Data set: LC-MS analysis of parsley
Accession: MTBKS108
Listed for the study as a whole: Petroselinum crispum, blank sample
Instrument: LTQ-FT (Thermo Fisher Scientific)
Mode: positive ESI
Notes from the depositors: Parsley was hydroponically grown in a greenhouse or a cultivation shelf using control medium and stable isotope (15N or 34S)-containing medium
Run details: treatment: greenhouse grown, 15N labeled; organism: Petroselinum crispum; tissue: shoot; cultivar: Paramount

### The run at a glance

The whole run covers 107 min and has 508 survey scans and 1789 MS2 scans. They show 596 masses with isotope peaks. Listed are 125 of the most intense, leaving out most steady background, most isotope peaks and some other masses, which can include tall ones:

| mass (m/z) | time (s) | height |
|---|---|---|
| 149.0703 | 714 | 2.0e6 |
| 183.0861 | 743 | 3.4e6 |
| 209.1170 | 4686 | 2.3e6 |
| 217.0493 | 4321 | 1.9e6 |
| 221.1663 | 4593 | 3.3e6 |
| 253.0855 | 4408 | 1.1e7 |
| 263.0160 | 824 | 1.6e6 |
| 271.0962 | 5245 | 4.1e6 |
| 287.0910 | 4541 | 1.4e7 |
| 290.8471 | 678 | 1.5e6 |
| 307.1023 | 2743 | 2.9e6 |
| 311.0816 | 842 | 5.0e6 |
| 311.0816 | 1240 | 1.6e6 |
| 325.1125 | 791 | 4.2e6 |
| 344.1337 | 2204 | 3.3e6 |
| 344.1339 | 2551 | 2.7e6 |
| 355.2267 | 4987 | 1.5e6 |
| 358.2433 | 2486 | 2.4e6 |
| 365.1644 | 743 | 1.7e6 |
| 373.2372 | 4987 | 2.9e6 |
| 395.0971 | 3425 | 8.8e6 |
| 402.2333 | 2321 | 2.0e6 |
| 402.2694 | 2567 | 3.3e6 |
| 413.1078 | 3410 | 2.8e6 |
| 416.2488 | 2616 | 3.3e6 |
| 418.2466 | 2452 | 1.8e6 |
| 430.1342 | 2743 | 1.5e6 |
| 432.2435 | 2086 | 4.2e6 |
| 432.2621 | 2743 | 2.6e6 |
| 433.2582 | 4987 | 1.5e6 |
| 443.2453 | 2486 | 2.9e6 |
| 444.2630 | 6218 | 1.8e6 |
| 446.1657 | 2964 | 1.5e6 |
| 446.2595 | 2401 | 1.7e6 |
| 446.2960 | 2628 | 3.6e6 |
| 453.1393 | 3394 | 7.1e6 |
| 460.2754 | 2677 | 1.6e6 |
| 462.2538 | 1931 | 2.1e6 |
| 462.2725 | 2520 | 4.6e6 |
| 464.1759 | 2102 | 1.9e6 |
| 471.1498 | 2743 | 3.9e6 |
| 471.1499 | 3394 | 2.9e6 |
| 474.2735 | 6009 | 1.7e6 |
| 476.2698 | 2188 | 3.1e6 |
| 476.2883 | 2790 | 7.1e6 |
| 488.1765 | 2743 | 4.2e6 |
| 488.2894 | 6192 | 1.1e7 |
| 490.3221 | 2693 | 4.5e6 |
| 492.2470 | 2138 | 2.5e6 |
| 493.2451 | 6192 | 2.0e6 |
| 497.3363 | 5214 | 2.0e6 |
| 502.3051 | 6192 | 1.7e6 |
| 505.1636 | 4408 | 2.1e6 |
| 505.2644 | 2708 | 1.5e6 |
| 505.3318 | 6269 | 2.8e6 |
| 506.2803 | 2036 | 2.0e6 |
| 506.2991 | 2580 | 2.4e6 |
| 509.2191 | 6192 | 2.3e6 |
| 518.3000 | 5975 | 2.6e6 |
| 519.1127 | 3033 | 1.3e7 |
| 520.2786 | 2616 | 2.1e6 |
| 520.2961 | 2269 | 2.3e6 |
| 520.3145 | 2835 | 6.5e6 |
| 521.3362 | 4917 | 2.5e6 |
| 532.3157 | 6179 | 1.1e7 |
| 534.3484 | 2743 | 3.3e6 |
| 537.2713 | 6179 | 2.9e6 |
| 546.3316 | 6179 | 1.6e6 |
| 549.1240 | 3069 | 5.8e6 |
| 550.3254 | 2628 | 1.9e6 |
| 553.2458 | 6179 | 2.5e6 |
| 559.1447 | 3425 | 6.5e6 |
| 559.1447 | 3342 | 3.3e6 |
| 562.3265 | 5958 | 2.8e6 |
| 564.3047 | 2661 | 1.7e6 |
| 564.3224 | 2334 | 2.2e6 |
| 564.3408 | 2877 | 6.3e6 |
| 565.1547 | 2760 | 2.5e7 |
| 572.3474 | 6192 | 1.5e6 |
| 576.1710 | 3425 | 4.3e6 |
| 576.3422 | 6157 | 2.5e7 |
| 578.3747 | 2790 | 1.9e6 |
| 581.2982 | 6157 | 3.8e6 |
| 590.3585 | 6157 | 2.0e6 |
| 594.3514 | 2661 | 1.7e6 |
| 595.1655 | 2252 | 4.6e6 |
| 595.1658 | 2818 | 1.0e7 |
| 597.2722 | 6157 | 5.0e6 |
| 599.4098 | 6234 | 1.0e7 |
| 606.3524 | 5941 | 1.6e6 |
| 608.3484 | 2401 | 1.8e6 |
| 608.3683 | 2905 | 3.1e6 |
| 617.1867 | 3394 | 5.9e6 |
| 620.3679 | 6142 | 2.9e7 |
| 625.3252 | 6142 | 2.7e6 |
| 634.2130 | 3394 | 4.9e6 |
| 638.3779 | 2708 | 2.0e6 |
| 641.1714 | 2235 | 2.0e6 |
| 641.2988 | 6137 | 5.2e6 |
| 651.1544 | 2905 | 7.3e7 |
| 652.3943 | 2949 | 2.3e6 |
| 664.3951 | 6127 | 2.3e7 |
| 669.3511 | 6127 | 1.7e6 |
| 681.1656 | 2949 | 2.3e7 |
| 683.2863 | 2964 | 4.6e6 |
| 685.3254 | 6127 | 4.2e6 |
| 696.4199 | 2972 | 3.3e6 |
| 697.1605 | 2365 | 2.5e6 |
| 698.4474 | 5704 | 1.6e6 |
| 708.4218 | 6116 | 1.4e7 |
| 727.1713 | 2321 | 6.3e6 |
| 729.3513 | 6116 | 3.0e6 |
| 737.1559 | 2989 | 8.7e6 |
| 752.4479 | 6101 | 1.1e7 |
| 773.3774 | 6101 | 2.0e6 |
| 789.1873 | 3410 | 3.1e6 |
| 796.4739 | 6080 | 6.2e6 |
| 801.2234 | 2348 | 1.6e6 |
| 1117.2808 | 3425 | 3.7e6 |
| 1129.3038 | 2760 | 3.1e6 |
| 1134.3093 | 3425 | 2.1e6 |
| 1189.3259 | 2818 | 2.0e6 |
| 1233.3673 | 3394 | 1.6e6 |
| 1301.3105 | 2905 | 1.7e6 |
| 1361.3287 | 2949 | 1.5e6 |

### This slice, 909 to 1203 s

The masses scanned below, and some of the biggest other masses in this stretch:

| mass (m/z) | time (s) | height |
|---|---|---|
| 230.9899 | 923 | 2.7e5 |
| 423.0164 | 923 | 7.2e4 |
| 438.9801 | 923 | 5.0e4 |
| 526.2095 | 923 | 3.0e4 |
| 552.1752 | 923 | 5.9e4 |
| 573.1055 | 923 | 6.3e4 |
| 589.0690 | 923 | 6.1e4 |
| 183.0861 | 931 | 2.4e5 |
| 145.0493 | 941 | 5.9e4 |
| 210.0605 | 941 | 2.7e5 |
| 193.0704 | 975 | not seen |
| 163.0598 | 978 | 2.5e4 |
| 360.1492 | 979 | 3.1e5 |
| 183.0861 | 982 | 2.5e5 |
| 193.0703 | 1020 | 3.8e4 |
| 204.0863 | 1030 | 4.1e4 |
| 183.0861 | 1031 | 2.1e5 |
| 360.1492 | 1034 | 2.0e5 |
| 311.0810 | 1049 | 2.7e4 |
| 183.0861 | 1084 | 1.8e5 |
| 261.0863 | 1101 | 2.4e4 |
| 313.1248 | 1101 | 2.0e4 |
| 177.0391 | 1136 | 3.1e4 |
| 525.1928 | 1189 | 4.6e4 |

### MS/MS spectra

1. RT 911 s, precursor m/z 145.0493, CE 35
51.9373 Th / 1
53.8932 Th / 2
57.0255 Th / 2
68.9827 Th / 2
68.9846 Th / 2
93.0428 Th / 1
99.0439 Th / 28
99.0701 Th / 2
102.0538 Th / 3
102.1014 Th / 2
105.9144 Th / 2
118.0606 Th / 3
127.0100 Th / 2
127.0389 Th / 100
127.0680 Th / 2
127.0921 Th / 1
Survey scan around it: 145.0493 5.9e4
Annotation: Tentative composition C6H9O4+. This spectrum alone may not be enough to confirm it. Confidence 0.84.
Peaks:
- 99.0439 C5H7O2+ (CH2O2 lost)
- 127.0389 C6H7O3+ (H2O lost)

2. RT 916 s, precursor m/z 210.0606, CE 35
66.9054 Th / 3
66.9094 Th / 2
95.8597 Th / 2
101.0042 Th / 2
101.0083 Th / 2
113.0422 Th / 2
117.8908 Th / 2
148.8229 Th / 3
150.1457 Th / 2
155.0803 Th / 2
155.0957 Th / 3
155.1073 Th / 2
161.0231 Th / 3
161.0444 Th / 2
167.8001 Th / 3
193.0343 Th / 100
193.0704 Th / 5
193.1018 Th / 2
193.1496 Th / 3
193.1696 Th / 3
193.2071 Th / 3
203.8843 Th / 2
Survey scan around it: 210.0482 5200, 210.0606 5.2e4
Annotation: Tentative composition C6H12NO7+. Confidence 0.64.
Peaks:
- 193.0343 C6H9O7+ (NH3 lost)

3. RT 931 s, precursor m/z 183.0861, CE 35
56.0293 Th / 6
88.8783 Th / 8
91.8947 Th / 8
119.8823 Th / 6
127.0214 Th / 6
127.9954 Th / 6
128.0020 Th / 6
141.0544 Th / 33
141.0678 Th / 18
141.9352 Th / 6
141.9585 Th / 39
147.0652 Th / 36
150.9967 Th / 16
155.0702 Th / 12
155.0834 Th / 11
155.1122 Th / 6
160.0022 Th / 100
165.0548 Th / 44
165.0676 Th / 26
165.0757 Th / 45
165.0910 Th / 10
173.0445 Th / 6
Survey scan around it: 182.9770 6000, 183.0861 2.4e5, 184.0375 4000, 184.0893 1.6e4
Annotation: Tentative composition C6H15O6+. Much of the strong signal is not assigned to this ion.

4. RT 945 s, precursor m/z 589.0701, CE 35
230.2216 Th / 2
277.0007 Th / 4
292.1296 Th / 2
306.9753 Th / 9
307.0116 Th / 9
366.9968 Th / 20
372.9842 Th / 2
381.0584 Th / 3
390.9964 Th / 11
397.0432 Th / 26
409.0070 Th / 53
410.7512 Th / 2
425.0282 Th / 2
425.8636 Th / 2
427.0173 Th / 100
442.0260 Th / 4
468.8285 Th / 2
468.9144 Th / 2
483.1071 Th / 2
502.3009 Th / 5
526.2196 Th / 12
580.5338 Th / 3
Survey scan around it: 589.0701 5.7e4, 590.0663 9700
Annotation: Losses from the precursor: C6H10O5 to 427.0173, C6H12O6 to 409.0070.

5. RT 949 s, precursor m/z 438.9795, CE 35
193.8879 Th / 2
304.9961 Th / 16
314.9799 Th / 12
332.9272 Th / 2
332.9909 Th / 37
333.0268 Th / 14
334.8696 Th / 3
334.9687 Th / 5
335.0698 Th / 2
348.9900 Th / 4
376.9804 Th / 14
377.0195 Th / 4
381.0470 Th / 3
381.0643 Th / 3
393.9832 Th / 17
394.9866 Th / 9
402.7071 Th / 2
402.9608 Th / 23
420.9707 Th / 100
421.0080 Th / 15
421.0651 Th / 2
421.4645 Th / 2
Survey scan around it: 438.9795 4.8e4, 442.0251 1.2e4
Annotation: Reads as inorganic or metal-containing ion. Confidence 0.80.

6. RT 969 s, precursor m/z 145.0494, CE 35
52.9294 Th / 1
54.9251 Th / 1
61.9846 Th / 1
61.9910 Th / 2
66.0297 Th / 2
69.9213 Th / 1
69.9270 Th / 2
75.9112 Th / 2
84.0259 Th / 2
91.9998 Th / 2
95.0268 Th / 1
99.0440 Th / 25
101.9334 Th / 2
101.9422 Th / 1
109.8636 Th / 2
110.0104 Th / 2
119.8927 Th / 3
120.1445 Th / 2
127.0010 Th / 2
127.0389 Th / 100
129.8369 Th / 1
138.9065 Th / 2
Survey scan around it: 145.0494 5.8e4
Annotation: The ion is C6H9O4+. A better scan would help confirm this. Confidence 0.98.
Peaks:
- 99.0440 C5H7O2+ (CH2O2 lost)
- 127.0389 C6H7O3+ (H2O lost)

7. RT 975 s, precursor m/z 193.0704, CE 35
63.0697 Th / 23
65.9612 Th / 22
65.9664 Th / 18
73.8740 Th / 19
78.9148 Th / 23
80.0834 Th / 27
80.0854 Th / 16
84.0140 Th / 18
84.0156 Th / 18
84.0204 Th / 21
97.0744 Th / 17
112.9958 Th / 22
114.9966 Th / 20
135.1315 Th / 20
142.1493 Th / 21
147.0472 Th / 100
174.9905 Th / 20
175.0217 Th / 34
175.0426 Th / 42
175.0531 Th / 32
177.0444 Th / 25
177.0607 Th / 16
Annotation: Tentative composition C7H13O6+. A better scan would help confirm this. Much of the strong signal is not assigned to this ion.

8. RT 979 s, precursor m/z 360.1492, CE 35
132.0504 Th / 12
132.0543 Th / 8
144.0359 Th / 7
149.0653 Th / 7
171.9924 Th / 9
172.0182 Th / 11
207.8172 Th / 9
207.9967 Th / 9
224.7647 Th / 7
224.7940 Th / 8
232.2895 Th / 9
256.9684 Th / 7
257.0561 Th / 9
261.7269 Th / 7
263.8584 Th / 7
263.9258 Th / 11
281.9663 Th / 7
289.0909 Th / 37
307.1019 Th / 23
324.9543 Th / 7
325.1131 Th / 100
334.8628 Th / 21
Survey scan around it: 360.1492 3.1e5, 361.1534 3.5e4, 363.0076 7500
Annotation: Tentative composition C12H26NO11+. Confidence 0.71.
Peaks:
- 289.0909 C12H17O8+
- 307.1019 C12H19O9+ (2 H2O + NH3 lost)
- 325.1131 C12H21O10+ (H2O + NH3 lost)

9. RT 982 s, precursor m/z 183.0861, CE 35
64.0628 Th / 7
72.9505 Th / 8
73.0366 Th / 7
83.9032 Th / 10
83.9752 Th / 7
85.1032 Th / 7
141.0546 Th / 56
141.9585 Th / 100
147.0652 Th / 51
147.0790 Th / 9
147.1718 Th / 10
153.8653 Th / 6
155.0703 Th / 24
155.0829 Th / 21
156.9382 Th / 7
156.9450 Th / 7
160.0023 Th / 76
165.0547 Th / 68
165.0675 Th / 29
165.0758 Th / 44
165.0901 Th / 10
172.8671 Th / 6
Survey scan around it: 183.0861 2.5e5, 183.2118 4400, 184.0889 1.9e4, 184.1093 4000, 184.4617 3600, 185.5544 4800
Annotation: The ion is C6H15O6+. Much of the strong signal is not assigned to this ion.

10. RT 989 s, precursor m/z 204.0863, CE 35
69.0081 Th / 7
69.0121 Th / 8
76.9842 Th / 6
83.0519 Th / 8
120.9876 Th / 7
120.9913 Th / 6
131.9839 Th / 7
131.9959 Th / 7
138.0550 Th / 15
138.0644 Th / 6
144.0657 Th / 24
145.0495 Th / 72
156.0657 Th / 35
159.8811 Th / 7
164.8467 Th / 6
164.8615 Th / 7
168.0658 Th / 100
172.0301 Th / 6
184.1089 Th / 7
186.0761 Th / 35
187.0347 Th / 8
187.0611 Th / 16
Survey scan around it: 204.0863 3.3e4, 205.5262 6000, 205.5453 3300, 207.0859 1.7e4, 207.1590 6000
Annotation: The ion is C8H14NO5+. Confidence 0.99.
Peaks:
- 138.0550 C7H8NO2+
- 144.0657 C6H10NO3+ (C2H4O2 lost)
- 145.0495 C6H9O4+ (C2H5NO lost)
- 156.0657 C7H10NO3+ (CH4O2 lost)
- 168.0658 C8H10NO3+ (2 H2O lost)
- 186.0761 C8H12NO4+ (H2O lost)
- 187.0611 C8H11O5+ (NH3 lost)

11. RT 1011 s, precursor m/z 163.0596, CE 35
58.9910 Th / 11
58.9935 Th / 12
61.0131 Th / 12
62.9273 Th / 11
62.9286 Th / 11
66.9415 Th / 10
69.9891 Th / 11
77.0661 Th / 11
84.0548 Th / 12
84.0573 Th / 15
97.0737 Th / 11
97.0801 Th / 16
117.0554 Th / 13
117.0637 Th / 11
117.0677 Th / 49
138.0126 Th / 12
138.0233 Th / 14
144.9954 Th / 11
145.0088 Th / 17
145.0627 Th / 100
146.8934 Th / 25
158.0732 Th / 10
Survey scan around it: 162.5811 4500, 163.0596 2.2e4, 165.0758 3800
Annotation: Tentative composition C6H11O5+. Another ion of the same compound would help confirm this. Much of the strong signal is not assigned to this ion.

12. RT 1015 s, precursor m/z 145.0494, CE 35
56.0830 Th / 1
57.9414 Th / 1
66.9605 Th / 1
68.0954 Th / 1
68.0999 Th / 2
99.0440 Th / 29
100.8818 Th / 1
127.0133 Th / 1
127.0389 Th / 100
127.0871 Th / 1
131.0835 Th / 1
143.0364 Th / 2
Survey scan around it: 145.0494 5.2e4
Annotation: The ion is C6H9O4+. Confidence 1.00.
Peaks:
- 99.0440 C5H7O2+ (CH2O2 lost)
- 127.0389 C6H7O3+ (H2O lost)

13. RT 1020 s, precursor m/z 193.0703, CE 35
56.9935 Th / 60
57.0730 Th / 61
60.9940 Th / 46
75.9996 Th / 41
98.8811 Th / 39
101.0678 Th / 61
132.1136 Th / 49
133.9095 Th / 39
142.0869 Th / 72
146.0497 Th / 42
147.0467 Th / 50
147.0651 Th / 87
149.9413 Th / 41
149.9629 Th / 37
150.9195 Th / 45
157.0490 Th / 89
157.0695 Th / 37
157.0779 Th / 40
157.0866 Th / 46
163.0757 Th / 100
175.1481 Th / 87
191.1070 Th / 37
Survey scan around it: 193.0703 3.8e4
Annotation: Tentative composition C7H13O6+. Much of the strong signal is not assigned to this ion.

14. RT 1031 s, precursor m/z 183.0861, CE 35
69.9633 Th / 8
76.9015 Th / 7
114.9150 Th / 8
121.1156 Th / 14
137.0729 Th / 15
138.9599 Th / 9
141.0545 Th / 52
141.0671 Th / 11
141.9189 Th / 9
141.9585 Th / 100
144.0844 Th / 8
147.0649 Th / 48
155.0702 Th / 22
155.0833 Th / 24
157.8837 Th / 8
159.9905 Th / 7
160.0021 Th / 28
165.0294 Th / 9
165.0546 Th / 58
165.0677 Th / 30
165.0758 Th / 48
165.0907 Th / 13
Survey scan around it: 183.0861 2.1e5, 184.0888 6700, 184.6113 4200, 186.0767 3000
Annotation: The ion is C6H15O6+. Much of the strong signal is not assigned to this ion.

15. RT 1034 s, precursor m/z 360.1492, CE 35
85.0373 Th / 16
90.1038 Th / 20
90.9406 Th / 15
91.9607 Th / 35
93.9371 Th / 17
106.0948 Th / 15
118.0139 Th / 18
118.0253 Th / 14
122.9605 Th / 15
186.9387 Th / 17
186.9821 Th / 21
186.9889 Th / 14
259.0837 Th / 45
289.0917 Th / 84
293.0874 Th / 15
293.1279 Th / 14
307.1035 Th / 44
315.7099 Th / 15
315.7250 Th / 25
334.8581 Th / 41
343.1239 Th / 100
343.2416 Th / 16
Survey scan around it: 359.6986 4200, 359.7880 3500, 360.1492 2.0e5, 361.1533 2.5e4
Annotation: Tentative composition C12H26NO11+. A better scan would help confirm this.

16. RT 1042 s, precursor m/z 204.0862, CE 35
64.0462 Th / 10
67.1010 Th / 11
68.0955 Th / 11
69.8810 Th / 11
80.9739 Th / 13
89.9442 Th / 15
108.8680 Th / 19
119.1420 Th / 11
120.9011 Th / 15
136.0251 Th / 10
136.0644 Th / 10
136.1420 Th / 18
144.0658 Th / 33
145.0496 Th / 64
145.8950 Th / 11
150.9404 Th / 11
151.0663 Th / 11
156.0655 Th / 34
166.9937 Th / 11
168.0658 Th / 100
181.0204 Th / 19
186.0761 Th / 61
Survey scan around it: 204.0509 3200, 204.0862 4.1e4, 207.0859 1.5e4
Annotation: Tentative composition C8H14NO5+. Confidence 0.85.
Peaks:
- 144.0658 C6H10NO3+ (C2H4O2 lost)
- 145.0496 C6H9O4+ (C2H5NO lost)
- 156.0655 C7H10NO3+ (CH4O2 lost)
- 168.0658 C8H10NO3+ (2 H2O lost)
- 186.0761 C8H12NO4+ (H2O lost)

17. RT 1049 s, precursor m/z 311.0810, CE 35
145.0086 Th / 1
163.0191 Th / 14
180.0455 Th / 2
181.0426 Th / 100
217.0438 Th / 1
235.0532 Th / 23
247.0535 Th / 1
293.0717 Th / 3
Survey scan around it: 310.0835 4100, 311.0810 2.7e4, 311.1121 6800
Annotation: Ranked ion formulas (unconfirmed): C12H15N4O4S+, score 0.74. The first would be C12H14N4O4S as [M+H]+. Under C12H15N4O4S+: fragments: 235.0532 C11H11N2O2S+, 181.0426 C8H9N2OS+.

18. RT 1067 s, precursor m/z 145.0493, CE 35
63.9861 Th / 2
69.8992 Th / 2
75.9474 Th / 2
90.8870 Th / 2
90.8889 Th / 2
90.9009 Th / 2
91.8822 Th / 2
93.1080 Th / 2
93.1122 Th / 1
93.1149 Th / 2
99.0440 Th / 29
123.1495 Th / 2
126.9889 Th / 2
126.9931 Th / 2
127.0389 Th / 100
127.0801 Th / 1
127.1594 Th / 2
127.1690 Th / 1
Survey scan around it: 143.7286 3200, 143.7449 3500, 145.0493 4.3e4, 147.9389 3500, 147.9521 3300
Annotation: The ion is C6H9O4+. A better scan would help confirm this. Confidence 0.98.
Peaks:
- 99.0440 C5H7O2+ (CH2O2 lost)
- 127.0389 C6H7O3+ (H2O lost)

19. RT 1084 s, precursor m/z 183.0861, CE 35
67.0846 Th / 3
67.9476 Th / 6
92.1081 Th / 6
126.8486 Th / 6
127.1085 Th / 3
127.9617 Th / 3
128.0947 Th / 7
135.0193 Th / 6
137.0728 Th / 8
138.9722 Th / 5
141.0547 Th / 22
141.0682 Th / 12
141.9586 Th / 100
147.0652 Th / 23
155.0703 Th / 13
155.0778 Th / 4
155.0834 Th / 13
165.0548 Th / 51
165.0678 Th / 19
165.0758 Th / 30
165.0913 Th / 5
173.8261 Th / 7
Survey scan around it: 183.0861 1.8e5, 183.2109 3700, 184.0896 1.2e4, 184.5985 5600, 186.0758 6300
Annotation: The ion is C6H15O6+. Much of the strong signal is not assigned to this ion.

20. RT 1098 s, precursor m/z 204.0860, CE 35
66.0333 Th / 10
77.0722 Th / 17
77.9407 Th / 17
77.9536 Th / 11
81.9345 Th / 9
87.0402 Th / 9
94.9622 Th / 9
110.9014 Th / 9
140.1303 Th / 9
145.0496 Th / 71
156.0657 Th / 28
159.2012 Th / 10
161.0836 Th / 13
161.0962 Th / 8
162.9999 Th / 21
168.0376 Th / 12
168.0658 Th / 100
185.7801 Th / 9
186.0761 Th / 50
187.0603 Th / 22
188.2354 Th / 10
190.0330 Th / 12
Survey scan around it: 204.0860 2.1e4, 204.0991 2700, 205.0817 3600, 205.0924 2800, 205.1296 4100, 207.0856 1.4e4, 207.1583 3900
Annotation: Tentative composition C8H14NO5+. Confidence 0.78.
Peaks:
- 66.0333 C4H4N+
- 145.0496 C6H9O4+ (C2H5NO lost)
- 156.0657 C7H10NO3+ (CH4O2 lost)
- 168.0658 C8H10NO3+ (2 H2O lost)
- 186.0761 C8H12NO4+ (H2O lost)
- 187.0603 C8H11O5+ (NH3 lost)

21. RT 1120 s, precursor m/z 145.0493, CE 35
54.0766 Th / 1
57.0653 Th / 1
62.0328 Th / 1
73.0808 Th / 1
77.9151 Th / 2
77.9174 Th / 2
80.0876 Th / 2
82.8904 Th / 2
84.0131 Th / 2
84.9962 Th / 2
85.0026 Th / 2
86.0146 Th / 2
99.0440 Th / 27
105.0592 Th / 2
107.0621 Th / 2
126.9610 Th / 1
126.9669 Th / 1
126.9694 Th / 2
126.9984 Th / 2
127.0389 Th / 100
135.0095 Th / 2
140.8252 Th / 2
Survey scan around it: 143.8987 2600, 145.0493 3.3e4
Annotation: The ion is C6H9O4+. A better scan would help confirm this. Confidence 0.97.
Peaks:
- 99.0440 C5H7O2+ (CH2O2 lost)
- 127.0389 C6H7O3+ (H2O lost)

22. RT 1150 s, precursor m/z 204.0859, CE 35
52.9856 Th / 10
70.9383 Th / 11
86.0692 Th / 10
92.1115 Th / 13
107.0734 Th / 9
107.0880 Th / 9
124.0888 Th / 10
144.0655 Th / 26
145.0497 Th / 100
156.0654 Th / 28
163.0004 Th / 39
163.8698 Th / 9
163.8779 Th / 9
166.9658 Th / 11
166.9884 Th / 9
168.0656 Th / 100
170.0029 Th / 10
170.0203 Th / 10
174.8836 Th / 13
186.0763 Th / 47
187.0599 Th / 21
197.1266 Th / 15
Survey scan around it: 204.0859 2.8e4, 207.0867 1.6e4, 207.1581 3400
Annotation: The ion is C8H14NO5+. A better scan would help confirm this. Confidence 0.97.
Peaks:
- 144.0655 C6H10NO3+ (C2H4O2 lost)
- 145.0497 C6H9O4+ (C2H5NO lost)
- 156.0654 C7H10NO3+ (CH4O2 lost)
- 168.0656 C8H10NO3+ (2 H2O lost)
- 186.0763 C8H12NO4+ (H2O lost)
- 187.0599 C8H11O5+ (NH3 lost)

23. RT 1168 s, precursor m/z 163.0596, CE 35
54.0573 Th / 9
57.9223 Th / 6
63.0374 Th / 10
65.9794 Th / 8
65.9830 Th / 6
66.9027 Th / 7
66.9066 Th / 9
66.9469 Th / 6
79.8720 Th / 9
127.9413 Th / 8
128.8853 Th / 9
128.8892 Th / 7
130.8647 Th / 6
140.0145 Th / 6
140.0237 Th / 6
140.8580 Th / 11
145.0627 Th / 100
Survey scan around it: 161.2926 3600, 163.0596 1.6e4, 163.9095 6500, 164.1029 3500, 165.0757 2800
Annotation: Tentative composition C6H11O5+. A better scan would help confirm this. Much of the strong signal is not assigned to this ion.

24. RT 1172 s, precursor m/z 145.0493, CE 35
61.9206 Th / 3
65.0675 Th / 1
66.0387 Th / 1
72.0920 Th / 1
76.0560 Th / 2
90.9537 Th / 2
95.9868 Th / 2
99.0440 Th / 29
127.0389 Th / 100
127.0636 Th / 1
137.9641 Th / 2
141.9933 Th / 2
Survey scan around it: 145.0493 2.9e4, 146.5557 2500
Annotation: The ion is C6H9O4+. Confidence 1.00.
Peaks:
- 99.0440 C5H7O2+ (CH2O2 lost)
- 127.0389 C6H7O3+ (H2O lost)

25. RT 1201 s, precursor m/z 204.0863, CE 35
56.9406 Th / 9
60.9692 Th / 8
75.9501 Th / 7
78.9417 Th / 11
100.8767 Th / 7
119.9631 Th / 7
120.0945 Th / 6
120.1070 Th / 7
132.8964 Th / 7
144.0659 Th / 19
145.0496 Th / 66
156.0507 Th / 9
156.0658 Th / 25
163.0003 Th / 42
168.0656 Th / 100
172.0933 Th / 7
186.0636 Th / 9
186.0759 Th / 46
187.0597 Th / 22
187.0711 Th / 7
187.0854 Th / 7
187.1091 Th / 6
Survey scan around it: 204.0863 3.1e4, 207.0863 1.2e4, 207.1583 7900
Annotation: The ion is C8H14NO5+. Confidence 0.97.
Peaks:
- 144.0659 C6H10NO3+ (C2H4O2 lost)
- 145.0496 C6H9O4+ (C2H5NO lost)
- 156.0658 C7H10NO3+ (CH4O2 lost)
- 168.0656 C8H10NO3+ (2 H2O lost)
- 186.0759 C8H12NO4+ (H2O lost)
- 187.0597 C8H11O5+ (NH3 lost)

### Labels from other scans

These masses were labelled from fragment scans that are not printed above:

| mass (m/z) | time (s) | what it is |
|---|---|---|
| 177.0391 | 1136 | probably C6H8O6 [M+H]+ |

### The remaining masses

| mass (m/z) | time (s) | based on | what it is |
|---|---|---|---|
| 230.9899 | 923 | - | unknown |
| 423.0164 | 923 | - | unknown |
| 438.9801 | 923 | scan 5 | probably an inorganic or metal-containing ion |
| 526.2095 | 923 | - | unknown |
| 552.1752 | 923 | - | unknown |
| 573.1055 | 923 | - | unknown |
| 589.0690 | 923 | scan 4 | unknown |
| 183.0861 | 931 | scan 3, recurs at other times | tentatively C6H15O6+ (the spectrum may be mixed) (perhaps background, or a peak's tail) |
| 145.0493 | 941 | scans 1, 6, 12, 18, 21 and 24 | tentatively C6H9O4+ |
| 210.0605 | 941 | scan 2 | tentatively C6H12NO7+ |
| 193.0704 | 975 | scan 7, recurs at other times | tentatively C7H13O6+ (the spectrum may be mixed) (not in the survey scan, so doubtful) (perhaps background, or a peak's tail) |
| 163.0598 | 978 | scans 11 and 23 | tentatively C6H11O5+ (the spectrum may be mixed) |
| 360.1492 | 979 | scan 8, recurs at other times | tentatively C12H26NO11+ (perhaps background, or a peak's tail) |
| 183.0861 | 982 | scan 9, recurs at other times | probably C6H15O6+ (the spectrum may be mixed) (perhaps background, or a peak's tail) |
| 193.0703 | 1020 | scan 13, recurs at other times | tentatively C7H13O6+ (the spectrum may be mixed) (perhaps background, or a peak's tail) |
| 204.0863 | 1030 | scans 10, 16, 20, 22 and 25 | C8H14NO5+ |
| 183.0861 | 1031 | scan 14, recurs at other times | probably C6H15O6+ (the spectrum may be mixed) (perhaps background, or a peak's tail) |
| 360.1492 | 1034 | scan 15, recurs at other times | tentatively C12H26NO11+ (perhaps background, or a peak's tail) |
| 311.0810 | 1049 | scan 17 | unknown |
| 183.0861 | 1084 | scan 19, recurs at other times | probably C6H15O6+ (the spectrum may be mixed) (perhaps background, or a peak's tail) |
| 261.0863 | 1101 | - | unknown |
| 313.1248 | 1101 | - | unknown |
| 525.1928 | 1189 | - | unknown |